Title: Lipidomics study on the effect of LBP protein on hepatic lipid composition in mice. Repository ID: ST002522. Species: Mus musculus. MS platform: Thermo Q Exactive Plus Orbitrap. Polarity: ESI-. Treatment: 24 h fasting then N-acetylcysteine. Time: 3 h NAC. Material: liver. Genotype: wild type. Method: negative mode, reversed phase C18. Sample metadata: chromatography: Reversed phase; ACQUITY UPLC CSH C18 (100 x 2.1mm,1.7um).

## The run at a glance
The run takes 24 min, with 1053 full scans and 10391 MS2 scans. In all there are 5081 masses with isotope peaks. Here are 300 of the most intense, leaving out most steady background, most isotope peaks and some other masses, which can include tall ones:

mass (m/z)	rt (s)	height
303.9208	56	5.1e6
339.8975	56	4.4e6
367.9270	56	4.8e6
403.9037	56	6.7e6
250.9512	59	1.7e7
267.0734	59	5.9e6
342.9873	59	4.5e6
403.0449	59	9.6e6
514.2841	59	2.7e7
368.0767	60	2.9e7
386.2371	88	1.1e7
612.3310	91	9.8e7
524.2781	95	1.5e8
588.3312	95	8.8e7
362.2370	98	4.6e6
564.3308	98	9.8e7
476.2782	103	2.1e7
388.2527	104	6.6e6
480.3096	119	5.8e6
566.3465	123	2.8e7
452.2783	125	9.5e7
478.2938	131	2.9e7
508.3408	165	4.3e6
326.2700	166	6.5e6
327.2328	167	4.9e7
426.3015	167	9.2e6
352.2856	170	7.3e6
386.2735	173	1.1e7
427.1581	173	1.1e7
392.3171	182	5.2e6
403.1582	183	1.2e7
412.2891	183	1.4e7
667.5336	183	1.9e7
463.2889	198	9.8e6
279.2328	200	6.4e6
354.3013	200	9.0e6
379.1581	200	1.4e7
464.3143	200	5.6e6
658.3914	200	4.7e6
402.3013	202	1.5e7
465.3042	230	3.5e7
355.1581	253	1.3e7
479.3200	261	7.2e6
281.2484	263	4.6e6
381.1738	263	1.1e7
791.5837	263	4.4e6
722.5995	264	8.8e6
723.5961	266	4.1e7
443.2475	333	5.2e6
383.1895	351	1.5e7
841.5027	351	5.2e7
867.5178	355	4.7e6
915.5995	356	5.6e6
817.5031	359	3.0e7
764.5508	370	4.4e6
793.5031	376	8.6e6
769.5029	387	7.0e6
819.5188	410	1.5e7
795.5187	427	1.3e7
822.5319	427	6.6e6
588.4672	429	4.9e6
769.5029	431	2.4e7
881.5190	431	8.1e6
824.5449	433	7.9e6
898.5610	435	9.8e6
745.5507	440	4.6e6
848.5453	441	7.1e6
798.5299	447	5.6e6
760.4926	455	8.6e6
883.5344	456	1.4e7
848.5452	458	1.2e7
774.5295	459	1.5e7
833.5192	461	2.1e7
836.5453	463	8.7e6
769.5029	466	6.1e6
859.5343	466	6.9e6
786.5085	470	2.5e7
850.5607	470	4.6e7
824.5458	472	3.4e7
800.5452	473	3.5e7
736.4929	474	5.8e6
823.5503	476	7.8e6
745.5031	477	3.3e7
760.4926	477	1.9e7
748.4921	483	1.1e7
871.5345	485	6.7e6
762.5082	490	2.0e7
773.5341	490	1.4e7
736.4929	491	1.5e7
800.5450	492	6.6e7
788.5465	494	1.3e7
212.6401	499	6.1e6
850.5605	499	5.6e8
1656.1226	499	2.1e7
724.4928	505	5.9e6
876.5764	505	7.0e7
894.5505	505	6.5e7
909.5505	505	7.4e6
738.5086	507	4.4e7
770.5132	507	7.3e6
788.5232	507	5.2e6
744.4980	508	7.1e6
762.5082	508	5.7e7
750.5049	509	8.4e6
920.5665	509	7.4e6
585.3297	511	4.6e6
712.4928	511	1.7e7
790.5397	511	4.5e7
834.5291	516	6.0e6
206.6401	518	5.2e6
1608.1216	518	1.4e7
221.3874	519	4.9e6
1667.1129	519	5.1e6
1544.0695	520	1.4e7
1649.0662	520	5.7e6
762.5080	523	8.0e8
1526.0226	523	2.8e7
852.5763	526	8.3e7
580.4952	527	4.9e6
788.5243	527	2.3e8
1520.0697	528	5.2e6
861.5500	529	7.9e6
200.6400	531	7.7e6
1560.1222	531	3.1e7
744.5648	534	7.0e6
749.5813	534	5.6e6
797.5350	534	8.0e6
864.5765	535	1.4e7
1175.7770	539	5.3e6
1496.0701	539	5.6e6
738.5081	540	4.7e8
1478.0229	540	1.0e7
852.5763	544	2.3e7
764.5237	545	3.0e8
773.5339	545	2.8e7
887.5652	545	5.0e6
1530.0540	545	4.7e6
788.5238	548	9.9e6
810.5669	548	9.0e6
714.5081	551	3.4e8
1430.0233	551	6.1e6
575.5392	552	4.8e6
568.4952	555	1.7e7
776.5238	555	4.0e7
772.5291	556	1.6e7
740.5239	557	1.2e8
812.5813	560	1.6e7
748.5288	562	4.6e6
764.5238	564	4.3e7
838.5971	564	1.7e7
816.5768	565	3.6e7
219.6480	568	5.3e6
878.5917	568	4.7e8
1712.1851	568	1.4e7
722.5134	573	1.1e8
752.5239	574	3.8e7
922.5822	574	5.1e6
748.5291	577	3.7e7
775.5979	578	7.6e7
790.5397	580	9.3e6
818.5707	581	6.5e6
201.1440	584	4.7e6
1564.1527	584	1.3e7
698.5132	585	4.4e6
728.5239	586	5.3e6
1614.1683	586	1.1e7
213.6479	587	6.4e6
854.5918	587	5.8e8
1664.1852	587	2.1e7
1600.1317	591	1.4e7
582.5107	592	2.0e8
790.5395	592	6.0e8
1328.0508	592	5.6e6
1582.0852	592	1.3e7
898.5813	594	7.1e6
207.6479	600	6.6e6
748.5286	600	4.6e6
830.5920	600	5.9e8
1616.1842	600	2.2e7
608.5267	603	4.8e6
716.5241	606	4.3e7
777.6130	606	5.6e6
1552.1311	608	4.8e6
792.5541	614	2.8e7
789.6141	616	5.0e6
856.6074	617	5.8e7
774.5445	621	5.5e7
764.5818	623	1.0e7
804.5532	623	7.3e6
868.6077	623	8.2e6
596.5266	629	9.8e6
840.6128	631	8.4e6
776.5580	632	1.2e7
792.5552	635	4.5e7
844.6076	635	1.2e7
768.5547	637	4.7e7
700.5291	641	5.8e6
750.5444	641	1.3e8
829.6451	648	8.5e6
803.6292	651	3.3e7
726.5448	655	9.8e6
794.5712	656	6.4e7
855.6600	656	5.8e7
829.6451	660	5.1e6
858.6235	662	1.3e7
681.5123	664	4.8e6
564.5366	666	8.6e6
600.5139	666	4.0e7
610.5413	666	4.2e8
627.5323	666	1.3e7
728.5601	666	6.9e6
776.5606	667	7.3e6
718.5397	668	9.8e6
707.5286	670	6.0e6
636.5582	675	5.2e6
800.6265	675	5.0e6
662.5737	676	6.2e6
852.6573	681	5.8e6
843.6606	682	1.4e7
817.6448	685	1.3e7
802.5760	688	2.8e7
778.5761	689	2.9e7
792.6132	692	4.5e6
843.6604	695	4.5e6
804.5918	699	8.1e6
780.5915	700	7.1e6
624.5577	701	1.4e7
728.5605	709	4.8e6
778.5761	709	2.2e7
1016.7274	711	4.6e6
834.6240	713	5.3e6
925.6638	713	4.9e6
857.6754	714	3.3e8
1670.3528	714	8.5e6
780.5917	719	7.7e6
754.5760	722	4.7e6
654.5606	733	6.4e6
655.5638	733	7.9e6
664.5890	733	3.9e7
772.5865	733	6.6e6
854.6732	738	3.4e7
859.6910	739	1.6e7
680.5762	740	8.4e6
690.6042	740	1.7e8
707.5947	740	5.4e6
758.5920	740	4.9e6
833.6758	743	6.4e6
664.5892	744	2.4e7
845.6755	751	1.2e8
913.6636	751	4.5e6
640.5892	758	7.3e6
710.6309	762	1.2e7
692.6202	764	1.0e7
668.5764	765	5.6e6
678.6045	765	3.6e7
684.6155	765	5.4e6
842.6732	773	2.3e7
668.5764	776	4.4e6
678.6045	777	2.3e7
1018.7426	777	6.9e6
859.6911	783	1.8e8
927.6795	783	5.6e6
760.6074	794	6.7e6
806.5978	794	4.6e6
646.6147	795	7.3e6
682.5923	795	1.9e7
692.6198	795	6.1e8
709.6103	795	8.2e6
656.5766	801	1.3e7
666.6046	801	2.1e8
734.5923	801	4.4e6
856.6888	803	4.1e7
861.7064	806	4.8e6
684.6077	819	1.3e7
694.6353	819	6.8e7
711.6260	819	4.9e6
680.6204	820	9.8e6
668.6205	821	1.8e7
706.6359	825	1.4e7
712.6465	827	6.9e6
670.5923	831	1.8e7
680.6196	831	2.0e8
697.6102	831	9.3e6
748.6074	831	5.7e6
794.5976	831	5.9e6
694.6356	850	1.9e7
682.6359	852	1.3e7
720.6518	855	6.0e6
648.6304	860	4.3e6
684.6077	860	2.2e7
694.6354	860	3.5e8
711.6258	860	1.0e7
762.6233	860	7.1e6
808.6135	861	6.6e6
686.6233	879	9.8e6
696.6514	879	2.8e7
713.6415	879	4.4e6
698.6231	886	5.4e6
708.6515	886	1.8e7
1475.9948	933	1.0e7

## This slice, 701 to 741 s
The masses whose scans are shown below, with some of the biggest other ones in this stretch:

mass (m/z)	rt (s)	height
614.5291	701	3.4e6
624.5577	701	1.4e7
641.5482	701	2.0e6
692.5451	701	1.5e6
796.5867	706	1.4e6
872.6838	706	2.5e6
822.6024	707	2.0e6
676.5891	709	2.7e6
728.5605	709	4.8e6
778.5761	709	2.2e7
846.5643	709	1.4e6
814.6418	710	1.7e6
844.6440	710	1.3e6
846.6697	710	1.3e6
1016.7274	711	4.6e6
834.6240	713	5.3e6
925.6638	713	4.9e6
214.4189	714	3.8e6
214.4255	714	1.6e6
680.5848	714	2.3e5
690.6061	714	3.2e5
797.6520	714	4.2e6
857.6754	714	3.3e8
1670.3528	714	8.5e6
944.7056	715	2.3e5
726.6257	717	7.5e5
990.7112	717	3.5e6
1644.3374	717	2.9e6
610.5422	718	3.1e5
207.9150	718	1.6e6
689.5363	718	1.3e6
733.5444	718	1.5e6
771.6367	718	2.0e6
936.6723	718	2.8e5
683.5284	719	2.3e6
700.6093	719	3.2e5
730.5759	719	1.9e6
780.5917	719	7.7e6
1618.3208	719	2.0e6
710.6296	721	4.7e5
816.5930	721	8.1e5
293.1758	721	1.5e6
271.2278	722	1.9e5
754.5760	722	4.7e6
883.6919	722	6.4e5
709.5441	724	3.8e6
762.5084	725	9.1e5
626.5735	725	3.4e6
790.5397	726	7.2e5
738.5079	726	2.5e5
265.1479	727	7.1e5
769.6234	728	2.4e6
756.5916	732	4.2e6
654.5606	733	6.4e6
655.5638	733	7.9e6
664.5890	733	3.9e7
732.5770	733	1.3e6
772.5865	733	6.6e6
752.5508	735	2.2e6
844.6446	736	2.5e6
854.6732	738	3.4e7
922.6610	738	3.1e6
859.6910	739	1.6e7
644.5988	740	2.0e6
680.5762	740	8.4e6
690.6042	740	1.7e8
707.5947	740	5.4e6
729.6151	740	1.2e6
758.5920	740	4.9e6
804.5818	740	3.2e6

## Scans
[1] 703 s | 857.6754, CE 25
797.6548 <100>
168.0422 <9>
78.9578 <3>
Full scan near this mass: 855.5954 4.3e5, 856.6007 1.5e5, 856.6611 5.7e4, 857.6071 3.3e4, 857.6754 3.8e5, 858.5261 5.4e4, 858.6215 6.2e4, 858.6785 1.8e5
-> sphingomyelin; SM 42:2;O2; C47H93N2O6P; [M+HCOO]-. Only the total of carbons and double bonds is known.
Peaks: 168.0422 C4H11NO4P-; 797.6548 C46H90N2O6P- (loss of C2H4O2)

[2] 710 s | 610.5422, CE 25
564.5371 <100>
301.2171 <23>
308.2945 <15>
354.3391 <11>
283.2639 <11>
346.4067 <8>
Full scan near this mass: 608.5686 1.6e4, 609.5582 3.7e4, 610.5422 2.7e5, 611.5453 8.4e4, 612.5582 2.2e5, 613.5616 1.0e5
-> The ion is C37H72NO5-. Estimated probability 0.99. Class: Sphingolipids.
Peaks: 283.2639 C18H35O2-; 301.2171 C20H29O2-; 564.5371 C36H70NO3- (loss of CH2O2)

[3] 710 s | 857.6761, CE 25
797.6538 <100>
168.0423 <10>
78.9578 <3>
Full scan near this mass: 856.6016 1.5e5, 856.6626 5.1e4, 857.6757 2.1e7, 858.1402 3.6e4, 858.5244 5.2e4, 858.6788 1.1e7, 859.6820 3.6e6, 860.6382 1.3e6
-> [M+HCOO]- of SM 42:2;O2, C47H93N2O6P. Estimated probability 1.00.
Peaks: 168.0423 C4H11NO4P-; 797.6538 C46H90N2O6P- (loss of C2H4O2)

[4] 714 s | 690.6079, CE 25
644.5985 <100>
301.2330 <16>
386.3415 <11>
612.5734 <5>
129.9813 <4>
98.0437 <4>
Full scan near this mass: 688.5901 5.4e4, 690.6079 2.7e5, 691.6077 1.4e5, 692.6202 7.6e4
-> Reads as inorganic or metal-containing ion. Estimated probability 0.65.

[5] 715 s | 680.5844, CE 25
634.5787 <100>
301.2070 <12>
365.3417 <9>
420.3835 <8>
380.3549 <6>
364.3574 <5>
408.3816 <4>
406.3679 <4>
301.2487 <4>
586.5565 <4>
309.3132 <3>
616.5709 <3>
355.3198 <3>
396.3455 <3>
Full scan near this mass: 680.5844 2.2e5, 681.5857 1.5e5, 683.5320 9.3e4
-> The ion is C41H78NO6-. Estimated probability 0.99. Class: Fatty Acyls.
Peaks: 364.3574 C24H46NO-; 365.3417 C24H45O2-; 406.3679 C26H48NO2-; 420.3835 C27H50NO2-; 634.5787 C40H76NO4- (loss of CH2O2)

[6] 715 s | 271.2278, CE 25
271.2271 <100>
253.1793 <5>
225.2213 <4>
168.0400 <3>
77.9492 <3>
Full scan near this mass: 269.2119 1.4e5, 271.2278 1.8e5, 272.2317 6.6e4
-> The ion is C16H31O3-.

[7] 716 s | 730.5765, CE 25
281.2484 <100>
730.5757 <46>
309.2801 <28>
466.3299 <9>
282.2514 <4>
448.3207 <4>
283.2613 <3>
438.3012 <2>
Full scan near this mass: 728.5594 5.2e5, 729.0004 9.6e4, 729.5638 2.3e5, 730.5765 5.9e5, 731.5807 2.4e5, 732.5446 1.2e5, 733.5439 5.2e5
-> Ion C41H81NO7P-, likely [M-H]- of C41H82NO7P; structure open. Estimated probability 0.99. Class: Glycerophospholipids.
Peaks: 281.2484 C18H33O2-; 309.2801 C20H37O2-; 466.3299 C23H49NO6P-; 730.5757 C41H81NO7P- (precursor)

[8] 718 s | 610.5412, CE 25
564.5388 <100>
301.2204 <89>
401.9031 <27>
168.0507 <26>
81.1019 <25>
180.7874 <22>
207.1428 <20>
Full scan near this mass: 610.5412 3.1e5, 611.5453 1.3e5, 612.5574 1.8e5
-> Best ion formula, uncertain: C37H72NO5-. Some main peaks are unassigned, so the spectrum may be mixed.

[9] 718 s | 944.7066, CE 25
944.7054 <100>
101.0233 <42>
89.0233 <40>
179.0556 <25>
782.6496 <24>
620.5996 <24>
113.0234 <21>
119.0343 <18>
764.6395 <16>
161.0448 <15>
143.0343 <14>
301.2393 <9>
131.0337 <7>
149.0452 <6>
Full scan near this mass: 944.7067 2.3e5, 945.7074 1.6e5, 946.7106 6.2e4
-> Ion C52H98NO13-, likely [M-H]- of C52H99NO13; structure open. Estimated probability 0.97.
Peaks: 101.0233 C4H5O3-; 113.0234 C5H5O3-; 119.0343 C4H7O4-; 143.0343 C6H7O4-; 149.0452 C5H9O5-; 161.0448 C6H9O5-; 179.0556 C6H11O6-; 620.5996 C40H78NO3-; 764.6395 C46H86NO7-; 782.6496 C46H88NO8-; 944.7054 C52H98NO13- (precursor)

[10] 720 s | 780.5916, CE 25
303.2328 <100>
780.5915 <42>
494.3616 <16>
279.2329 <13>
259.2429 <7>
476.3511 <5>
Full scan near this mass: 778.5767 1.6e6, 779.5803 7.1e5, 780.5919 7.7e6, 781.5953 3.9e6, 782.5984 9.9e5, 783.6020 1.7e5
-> Ion C45H83NO7P-, likely [M-H]- of C45H84NO7P; structure open. Estimated probability 0.99.
Peaks: 259.2429 C19H31-; 279.2329 C18H31O2-; 303.2328 C20H31O2-; 476.3511 C25H51NO5P-; 494.3616 C25H53NO6P-; 780.5915 C45H83NO7P- (precursor)

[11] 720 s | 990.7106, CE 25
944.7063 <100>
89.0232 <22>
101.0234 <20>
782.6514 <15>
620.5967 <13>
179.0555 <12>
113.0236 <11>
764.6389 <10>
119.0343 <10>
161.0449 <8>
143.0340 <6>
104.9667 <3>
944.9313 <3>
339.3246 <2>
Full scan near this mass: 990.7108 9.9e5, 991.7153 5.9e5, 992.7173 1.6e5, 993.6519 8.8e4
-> Comes out with scan 9, and the two masses fit one molecule, C52H99NO13, as [M-H]- there and [M+HCOO]- here. The ion is then C53H100NO15-.
Peaks: 101.0234 C4H5O3-; 113.0236 C5H5O3-; 119.0343 C4H7O4-; 143.0340 C6H7O4-; 161.0449 C6H9O5-; 179.0555 C6H11O6-; 620.5967 C40H78NO3-; 764.6389 C46H86NO7-; 782.6514 C46H88NO8-; 944.7063 C52H98NO13- (loss of CH2O2)

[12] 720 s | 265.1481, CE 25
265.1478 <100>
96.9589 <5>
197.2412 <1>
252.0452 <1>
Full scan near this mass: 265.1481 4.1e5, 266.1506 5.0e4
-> Best ion formula, uncertain: C12H25O4S-.

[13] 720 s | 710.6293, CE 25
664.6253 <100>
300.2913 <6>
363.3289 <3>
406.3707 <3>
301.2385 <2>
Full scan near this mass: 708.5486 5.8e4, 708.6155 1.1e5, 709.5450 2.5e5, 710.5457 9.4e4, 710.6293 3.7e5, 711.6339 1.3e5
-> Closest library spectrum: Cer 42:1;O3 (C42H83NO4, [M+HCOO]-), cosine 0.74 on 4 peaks; too weak to name it. Tentative formulas, best first: C43H84NO6-, score 0.74. Assuming C43H84NO6-: fragments: 664.6253 C42H82NO4-, 300.2913 C18H38NO2-.

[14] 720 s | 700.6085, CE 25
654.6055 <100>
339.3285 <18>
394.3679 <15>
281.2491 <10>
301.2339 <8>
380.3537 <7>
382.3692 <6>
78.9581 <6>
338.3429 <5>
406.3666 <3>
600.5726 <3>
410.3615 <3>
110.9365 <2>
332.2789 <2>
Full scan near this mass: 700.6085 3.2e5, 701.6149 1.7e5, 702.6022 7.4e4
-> The ion is C41H82NO7-. Estimated probability 1.00. Class: Sphingolipids.
Peaks: 281.2491 C18H33O2-; 338.3429 C22H44NO-; 380.3537 C24H46NO2-; 382.3692 C24H48NO2-; 394.3679 C25H48NO2-; 654.6055 C40H80NO5- (loss of CH2O2)

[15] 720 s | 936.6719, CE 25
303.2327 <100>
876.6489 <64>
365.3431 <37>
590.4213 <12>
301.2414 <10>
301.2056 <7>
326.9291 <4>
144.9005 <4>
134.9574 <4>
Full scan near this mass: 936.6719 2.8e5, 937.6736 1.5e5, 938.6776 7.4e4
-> Fragments are those of a phosphatidylcholine. Mass fits PC 20:4_24:1, C52H94NO8P, as [M+HCOO]-. Chain lengths come from the fragments; sn-positions and double-bond positions are open.
Peaks: 301.2414 C20H31NO-•; 303.2327 C20H31O2-; 365.3431 C24H45O2-; 876.6489 C51H91NO8P- (loss of C2H4O2)

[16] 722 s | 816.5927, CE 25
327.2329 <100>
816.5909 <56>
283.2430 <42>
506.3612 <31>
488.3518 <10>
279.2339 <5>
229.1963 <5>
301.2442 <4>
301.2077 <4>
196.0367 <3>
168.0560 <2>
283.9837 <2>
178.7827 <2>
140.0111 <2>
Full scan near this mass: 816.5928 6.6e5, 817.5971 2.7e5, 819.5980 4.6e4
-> Level 3: related to PE O-40:7, with +C3H6 (+42.0470 Da). That gives C48H84NO7P ([M-H]-). Likely change: C3H6 more (longer chain). The link is tentative.
Peaks: 140.0111 C2H7NO4P-; 229.1963 C17H25-; 283.2430 C21H31-; 327.2329 C22H31O2-; 488.3518 C26H51NO5P-; 506.3612 C26H53NO6P-; 816.5909 C48H83NO7P- (precursor)

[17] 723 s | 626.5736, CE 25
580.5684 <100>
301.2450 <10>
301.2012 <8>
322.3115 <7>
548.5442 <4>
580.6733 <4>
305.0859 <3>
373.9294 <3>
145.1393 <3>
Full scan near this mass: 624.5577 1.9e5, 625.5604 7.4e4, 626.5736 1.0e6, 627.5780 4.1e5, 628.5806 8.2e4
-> The ion is C38H76NO5-. Estimated probability 1.00.
Peaks: 301.2012 C16H29O5-; 322.3115 C21H40NO-; 580.5684 C37H74NO3- (loss of CH2O2)

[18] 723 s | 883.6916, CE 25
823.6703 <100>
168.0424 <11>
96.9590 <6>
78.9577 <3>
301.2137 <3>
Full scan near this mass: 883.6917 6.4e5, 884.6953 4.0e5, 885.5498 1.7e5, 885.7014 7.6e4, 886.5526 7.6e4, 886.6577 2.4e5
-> Level 3: SM 44:3;O2 | C49H95N2O6P | [M+HCOO]-.
Peaks: 168.0424 C4H11NO4P-; 823.6703 C48H92N2O6P- (loss of C2H4O2)

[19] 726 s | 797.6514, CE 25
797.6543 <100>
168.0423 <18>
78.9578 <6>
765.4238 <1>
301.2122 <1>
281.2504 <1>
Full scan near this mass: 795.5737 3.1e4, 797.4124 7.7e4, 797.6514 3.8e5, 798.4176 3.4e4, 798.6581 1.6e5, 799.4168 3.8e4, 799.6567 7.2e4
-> This mass peaks at the same time as that of scan 1, which has this ion among its fragments, so it may be a piece formed before the scan. From this scan alone: Probably SM 41:2;O2, C46H91N2O6P, as [M-H]-. Estimated probability 0.88.
Peaks: 168.0423 C4H11NO4P-; 797.6543 C46H90N2O6P- (precursor)

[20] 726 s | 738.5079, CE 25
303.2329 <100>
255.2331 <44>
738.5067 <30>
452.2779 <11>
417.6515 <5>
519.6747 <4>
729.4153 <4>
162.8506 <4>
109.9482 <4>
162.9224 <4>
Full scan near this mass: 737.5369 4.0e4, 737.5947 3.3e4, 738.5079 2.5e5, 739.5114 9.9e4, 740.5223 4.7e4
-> Ion C41H73NO8P-, likely [M-H]- of C41H74NO8P; structure open. Estimated probability 0.98.
Peaks: 255.2331 C16H31O2-; 303.2329 C20H31O2-; 452.2779 C21H43NO7P-; 738.5067 C41H73NO8P- (precursor)

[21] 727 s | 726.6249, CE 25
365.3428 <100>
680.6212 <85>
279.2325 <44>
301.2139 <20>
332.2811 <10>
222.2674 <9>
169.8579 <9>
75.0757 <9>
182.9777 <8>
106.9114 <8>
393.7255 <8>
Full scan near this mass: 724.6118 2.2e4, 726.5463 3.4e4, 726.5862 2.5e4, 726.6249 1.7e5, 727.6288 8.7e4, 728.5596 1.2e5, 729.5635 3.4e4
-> The ion is C43H84NO7-. Estimated probability 0.99.
Peaks: 279.2325 C18H31O2-; 332.2811 C18H38NO4-; 365.3428 C24H45O2-; 680.6212 C42H82NO5- (loss of CH2O2)

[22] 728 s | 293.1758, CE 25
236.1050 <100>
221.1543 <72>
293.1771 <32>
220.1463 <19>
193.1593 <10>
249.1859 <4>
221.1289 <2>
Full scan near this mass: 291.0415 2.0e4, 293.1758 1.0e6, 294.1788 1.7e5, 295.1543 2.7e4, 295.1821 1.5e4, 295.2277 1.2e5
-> The ion is C17H25O4-. Estimated probability 1.00.
Peaks: 193.1593 C13H21O-; 220.1463 C14H20O2-•; 221.1543 C14H21O2- (loss of C3H4O2); 236.1050 C13H16O4-•; 249.1859 C16H25O2- (loss of CO2); 293.1771 C17H25O4- (precursor)

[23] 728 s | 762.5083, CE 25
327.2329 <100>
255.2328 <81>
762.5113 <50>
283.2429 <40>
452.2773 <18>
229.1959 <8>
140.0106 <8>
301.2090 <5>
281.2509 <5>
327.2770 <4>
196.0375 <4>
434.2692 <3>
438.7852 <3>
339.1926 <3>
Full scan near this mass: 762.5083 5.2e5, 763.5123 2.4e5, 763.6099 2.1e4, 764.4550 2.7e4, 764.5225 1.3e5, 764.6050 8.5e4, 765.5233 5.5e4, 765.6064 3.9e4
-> Level 3: PE 16:0_22:6 | C43H74NO8P | [M-H]-.
Peaks: 229.1959 C17H25-; 255.2328 C16H31O2-; 283.2429 C21H31-; 327.2329 C22H31O2-; 452.2773 C21H43NO7P-; 762.5113 C43H73NO8P- (precursor)

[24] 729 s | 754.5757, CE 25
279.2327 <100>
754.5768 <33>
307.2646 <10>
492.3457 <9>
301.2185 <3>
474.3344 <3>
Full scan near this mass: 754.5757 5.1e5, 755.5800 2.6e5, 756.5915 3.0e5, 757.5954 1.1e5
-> [M-H]- of PE O-38:3, C43H82NO7P. Estimated probability 0.90.
Peaks: 279.2327 C18H31O2-; 307.2646 C20H35O2-; 492.3457 C25H51NO6P-; 754.5768 C43H81NO7P- (precursor)

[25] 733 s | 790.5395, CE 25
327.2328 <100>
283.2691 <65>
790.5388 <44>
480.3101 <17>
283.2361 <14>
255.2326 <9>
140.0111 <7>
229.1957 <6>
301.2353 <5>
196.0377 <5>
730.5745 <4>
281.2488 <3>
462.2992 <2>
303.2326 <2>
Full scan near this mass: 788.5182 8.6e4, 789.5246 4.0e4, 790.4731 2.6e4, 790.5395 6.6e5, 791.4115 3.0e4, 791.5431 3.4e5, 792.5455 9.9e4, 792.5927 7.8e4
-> Ion C45H77NO8P-, likely [M-H]- of C45H78NO8P; structure open. Estimated probability 0.99.
Peaks: 140.0111 C2H7NO4P-; 196.0377 C5H11NO5P-; 229.1957 C17H25-; 255.2326 C16H31O2-; 327.2328 C22H31O2-; 790.5388 C45H77NO8P- (precursor)

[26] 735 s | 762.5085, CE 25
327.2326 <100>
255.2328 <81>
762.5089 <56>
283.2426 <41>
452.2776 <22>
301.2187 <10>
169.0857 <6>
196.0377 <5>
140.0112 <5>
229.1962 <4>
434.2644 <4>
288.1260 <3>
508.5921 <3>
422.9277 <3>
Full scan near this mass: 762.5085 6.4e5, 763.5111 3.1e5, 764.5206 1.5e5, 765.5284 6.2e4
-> Lipid: PE 16:0_22:6 (C43H74NO8P, [M-H]-). Chain lengths come from the fragments; sn-positions and double-bond positions are open.
Peaks: 140.0112 C2H7NO4P-; 196.0377 C5H11NO5P-; 229.1962 C17H25-; 255.2328 C16H31O2-; 283.2426 C21H31-; 327.2326 C22H31O2-; 452.2776 C21H43NO7P-; 762.5089 C43H73NO8P- (precursor)

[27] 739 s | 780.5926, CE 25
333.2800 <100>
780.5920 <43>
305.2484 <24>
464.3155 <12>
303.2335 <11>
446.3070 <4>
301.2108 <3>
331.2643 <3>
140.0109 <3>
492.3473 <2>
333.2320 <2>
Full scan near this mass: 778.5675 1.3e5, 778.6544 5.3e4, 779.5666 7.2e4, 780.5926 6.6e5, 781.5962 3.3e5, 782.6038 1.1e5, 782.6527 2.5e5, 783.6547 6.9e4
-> Ion C45H83NO7P-, likely [M-H]- of C45H84NO7P; structure open. Estimated probability 0.97.
Peaks: 303.2335 C20H31O2-; 305.2484 C20H33O2-; 333.2800 C22H37O2-; 464.3155 C23H47NO6P-; 780.5920 C45H83NO7P- (precursor)

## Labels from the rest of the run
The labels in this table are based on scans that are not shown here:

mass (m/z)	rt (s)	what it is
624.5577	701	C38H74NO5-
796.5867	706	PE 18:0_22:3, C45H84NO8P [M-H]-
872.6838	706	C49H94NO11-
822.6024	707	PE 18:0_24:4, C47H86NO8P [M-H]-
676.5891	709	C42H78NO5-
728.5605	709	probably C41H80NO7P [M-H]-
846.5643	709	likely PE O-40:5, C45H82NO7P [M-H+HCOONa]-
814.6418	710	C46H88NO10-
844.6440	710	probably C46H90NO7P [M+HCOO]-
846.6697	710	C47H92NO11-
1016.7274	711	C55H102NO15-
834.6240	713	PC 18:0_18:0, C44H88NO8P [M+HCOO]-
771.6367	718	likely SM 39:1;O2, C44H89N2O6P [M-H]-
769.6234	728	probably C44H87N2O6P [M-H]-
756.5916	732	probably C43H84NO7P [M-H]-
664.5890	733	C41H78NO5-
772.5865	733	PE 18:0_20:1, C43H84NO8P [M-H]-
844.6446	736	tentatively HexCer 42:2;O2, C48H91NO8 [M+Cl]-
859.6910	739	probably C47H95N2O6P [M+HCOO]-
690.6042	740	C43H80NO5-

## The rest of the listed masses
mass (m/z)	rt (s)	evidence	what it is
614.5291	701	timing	probably [M+Cl]- of the molecule that gives 624.5577 (C37H73NO3)
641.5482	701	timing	probably [M+NO3]- of the molecule that gives 624.5577 (C37H73NO3)
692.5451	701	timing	probably [M+HCOO+HCOONa]- of the molecule that gives 624.5577 (C37H73NO3)
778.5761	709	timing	probably [M-H]- of the molecule that gives 846.5643 (likely PE O-40:5)
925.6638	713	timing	probably [M+HCOO+HCOONa]- of the molecule that gives 857.6754 (SM 42:2;O2)
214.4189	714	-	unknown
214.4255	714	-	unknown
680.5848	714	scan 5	C41H78NO6-
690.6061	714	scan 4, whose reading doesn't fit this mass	unknown
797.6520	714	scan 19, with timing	likely SM 41:2;O2, C46H91N2O6P [M-H]-, though it may just be an in-source fragment of the molecule that gives 857.6754 (SM 42:2;O2)
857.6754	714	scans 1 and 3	SM 42:2;O2, C47H93N2O6P [M+HCOO]-
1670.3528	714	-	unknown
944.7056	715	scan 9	probably C52H99NO13 [M-H]-
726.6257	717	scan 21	C43H84NO7-
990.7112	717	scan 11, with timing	probably [M+HCOO]- of the molecule that gives 944.7056 (C52H99NO13)
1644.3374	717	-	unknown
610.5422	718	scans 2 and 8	C37H72NO5-
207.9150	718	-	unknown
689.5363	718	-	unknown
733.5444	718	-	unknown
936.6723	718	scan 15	PC 20:4_24:1, C52H94NO8P [M+HCOO]-
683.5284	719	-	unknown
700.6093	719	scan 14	C41H82NO7-
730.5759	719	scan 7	probably C41H82NO7P [M-H]-
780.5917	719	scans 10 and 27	probably C45H84NO7P [M-H]-
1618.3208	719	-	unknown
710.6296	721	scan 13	unknown
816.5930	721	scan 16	probably C48H84NO7P [M-H]-
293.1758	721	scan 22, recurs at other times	C17H25O4- (perhaps background, or a peak's tail)
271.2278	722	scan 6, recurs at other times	probably C16H31O3- (perhaps background, or a peak's tail)
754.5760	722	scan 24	PE O-38:3, C43H82NO7P [M-H]-
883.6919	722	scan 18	SM 44:3;O2, C49H95N2O6P [M+HCOO]-
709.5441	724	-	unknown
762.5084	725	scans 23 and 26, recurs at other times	PE 16:0_22:6, C43H74NO8P [M-H]- (perhaps background, or a peak's tail)
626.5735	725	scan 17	C38H76NO5-
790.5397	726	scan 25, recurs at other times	probably C45H78NO8P [M-H]- (perhaps background, or a peak's tail)
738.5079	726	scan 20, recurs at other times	probably C41H74NO8P [M-H]- (perhaps background, or a peak's tail)
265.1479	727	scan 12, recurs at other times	tentatively C12H25O4S- (perhaps background, or a peak's tail)
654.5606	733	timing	probably [M+Cl]- of the molecule that gives 664.5890 (C40H77NO3)
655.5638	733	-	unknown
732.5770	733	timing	probably [M+HCOO+HCOONa]- of the molecule that gives 664.5890 (C40H77NO3)
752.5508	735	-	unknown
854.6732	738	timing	probably [M+HCOO]- of the molecule that gives 844.6446 (tentatively HexCer 42:2;O2)
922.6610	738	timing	probably [M+CF3COO]- of the molecule that gives 844.6446 (tentatively HexCer 42:2;O2)
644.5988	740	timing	probably [M-H]- of the molecule that gives 690.6042 (C42H79NO3)
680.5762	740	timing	probably [M+Cl]- of the molecule that gives 690.6042 (C42H79NO3)
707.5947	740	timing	probably [M+NO3]- of the molecule that gives 690.6042 (C42H79NO3)
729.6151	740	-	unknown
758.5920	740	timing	probably [M+HCOO+HCOONa]- of the molecule that gives 690.6042 (C42H79NO3)
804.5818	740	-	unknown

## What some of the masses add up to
- At 701 s, 4 masses probably come from one molecule, C37H73NO3: 624.5577 [M+HCOO]-, 614.5291 [M+Cl]-, 641.5482 [M+NO3]- and 692.5451 [M+HCOO+HCOONa]-.
- At 709 s, 2 masses probably come from one molecule, likely PE O-40:5 (C45H82NO7P): 846.5643 [M-H+HCOONa]- and 778.5761 [M-H]-.
- At 714 s, 2 masses probably come from one molecule, SM 42:2;O2 (C47H93N2O6P): 857.6754 [M+HCOO]- and 925.6638 [M+HCOO+HCOONa]-.
- At 715 s, 2 masses probably come from one molecule, C52H99NO13: 944.7056 [M-H]- and 990.7112 [M+HCOO]-.
- At 733 s, 3 masses probably come from one molecule, C40H77NO3: 664.5890 [M+HCOO]-, 654.5606 [M+Cl]- and 732.5770 [M+HCOO+HCOONa]-.
- At 736 s, 3 masses probably come from one molecule, tentatively HexCer 42:2;O2 (C48H91NO8): 844.6446 [M+Cl]-, 854.6732 [M+HCOO]- and 922.6610 [M+CF3COO]-.
- At 740 s, 5 masses probably come from one molecule, C42H79NO3: 690.6042 [M+HCOO]-, 644.5988 [M-H]-, 680.5762 [M+Cl]-, 707.5947 [M+NO3]- and 758.5920 [M+HCOO+HCOONa]-.